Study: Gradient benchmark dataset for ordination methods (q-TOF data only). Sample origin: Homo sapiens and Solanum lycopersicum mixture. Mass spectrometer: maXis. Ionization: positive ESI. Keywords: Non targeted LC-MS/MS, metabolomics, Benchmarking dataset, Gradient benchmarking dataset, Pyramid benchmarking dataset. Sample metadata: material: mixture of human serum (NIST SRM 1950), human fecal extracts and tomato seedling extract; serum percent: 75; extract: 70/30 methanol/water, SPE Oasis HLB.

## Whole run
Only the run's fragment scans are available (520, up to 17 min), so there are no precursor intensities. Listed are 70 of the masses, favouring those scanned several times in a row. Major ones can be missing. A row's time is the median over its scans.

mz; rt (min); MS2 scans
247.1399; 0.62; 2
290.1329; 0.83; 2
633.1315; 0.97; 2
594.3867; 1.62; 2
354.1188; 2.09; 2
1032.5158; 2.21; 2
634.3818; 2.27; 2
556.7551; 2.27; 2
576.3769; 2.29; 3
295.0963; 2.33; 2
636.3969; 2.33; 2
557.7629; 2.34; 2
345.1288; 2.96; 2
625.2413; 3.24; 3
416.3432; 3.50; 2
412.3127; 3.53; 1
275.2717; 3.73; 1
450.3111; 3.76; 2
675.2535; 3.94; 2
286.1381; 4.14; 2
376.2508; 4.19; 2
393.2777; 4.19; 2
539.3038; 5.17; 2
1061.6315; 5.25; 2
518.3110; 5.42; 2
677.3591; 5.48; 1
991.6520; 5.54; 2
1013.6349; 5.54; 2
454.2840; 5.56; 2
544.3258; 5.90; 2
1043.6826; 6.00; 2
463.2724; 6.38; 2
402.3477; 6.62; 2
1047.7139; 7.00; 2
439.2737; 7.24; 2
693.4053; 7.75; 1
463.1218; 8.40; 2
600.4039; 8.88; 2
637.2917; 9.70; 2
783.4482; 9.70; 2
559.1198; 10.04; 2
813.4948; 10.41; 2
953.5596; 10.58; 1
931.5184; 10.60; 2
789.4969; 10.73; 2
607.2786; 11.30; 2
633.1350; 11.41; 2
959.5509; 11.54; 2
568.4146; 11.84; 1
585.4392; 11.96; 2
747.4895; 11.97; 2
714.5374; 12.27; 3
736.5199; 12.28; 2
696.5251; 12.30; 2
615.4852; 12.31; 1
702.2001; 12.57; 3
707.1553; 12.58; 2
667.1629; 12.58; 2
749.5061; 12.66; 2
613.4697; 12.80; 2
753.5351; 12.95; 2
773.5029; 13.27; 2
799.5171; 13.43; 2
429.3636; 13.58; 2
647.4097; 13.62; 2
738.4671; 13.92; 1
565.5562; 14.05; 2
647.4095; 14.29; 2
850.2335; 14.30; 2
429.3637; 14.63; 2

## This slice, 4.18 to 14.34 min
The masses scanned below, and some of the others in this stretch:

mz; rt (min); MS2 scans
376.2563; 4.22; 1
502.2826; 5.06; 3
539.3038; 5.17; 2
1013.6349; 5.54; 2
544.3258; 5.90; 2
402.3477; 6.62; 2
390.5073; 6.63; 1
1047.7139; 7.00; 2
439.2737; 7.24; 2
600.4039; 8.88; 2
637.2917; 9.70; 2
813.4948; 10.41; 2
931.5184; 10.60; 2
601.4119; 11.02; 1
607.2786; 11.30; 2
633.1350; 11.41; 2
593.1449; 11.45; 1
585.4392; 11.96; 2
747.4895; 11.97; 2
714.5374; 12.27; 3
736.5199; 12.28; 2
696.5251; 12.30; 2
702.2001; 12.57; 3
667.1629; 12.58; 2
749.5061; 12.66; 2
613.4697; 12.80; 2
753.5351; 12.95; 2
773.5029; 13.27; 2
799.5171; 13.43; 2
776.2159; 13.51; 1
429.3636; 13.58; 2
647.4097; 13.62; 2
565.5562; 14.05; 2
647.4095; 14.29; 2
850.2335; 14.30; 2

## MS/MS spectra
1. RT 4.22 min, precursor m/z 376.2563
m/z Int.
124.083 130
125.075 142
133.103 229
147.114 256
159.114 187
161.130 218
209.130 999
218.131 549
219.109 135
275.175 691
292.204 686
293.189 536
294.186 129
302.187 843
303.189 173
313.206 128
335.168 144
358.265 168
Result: Tentatively CC(C)(C)C(=O)Nc1cc(NC(=O)C(C)(C)C)cc(NC(=O)C(C)(C)C)c1 (C21H33N3O3, [M+H]+). A better scan would help confirm this.
Ranked candidates for C21H33N3O3 [M+H]+:
  60% CC(C)(C)C(=O)Nc1cc(NC(=O)C(C)(C)C)cc(NC(=O)C(C)(C)C)c1
  40% something else

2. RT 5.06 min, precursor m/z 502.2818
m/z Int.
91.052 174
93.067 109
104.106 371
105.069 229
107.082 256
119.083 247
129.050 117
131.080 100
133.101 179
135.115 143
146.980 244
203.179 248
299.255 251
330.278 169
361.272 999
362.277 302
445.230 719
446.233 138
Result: Tentative composition C25H44NO7S+. The call may need more than this one scan.

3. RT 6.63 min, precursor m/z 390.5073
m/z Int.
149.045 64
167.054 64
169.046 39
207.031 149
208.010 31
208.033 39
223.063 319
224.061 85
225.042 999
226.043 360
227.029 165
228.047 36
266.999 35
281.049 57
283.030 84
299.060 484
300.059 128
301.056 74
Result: Likely siloxane background ion.

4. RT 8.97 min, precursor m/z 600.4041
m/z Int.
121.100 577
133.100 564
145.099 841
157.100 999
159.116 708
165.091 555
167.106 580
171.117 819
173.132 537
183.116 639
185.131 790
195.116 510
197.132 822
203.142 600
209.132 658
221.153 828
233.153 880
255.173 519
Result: Tentatively the lipid LPC 24:4 (C32H58NO7P, [M+H]+). A better scan would help confirm this.

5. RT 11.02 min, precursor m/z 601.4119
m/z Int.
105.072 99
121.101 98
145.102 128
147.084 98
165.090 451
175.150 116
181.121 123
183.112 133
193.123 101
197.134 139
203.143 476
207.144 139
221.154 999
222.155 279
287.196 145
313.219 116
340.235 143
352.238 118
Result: Tentative composition C36H57O7+.

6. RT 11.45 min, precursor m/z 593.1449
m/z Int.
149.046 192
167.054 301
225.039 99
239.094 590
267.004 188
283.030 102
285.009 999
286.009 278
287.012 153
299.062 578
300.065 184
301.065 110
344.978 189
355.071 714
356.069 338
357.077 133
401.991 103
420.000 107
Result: Likely siloxane background ion.

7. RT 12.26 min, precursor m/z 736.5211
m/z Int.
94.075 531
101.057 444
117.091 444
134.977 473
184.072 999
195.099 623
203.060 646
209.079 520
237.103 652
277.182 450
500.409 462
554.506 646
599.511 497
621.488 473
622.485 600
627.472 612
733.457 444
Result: Tentative composition C42H75NO7P+. A better scan would help confirm this.

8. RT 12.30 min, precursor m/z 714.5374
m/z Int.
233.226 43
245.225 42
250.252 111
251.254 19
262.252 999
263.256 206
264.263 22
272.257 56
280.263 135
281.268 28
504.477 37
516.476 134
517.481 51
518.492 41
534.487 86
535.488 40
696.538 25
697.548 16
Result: Tentative composition C36H76NO12+. The call may need more than this one scan.

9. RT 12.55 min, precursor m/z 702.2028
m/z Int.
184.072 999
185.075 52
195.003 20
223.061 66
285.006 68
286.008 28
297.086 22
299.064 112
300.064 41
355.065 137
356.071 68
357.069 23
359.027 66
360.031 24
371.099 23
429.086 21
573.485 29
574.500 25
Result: Likely siloxane background ion.

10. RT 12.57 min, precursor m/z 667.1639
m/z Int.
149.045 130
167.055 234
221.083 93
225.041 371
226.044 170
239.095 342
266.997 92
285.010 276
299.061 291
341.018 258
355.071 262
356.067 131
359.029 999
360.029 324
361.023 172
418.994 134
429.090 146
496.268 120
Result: Likely siloxane background ion.

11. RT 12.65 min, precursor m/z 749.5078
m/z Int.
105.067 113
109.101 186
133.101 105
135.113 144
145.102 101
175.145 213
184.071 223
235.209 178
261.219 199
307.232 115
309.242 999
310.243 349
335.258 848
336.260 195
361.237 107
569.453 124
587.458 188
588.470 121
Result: Precursor loses C6H10O5 to 587.458. Tentatively the lipid PA 40:6 (C43H73O8P, [M+H]+).

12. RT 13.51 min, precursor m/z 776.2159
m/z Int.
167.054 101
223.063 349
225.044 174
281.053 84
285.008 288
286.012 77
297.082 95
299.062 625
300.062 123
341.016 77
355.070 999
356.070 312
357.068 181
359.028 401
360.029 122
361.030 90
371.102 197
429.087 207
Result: Likely siloxane background ion.

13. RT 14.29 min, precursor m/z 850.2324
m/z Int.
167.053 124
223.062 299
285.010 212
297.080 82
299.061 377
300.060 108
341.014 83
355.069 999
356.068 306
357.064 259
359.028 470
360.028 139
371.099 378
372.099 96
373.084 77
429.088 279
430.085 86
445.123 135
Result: Likely siloxane background ion.

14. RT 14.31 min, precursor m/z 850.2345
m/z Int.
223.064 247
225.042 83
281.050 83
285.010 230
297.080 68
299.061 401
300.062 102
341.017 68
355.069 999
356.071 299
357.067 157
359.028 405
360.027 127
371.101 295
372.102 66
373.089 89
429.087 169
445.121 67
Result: Likely siloxane background ion.

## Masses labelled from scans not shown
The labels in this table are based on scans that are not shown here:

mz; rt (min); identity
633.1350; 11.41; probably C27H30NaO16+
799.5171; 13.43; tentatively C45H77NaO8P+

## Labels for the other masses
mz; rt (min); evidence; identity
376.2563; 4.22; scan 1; tentatively CC(C)(C)C(=O)Nc1cc(NC(=O)C(C)(C)C)cc(NC(=O)C(C)(C)C)c1, C21H33N3O3 [M+H]+, usually a lab contaminant
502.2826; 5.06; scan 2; tentatively C25H44NO7S+
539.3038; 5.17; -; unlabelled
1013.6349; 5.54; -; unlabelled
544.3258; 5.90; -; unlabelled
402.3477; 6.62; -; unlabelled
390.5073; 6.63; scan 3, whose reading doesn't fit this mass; unlabelled
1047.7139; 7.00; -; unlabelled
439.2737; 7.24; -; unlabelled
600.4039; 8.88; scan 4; tentatively LPC 24:4, C32H58NO7P [M+H]+
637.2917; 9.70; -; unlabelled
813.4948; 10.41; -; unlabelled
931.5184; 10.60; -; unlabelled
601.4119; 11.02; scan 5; tentatively C36H57O7+
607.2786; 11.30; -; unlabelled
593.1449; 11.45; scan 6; probably a siloxane background ion
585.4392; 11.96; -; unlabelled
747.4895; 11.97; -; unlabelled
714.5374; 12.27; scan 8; tentatively C36H76NO12+
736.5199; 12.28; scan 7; tentatively C42H75NO7P+
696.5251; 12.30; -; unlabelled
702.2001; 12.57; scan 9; probably a siloxane background ion
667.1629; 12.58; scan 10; probably a siloxane background ion
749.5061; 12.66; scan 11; tentatively PA 40:6, C43H73O8P [M+H]+
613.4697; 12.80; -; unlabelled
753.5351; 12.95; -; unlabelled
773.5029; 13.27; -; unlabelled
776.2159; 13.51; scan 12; probably a siloxane background ion
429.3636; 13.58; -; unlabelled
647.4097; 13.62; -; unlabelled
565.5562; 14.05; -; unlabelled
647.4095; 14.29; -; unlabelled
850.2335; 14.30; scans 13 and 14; probably a siloxane background ion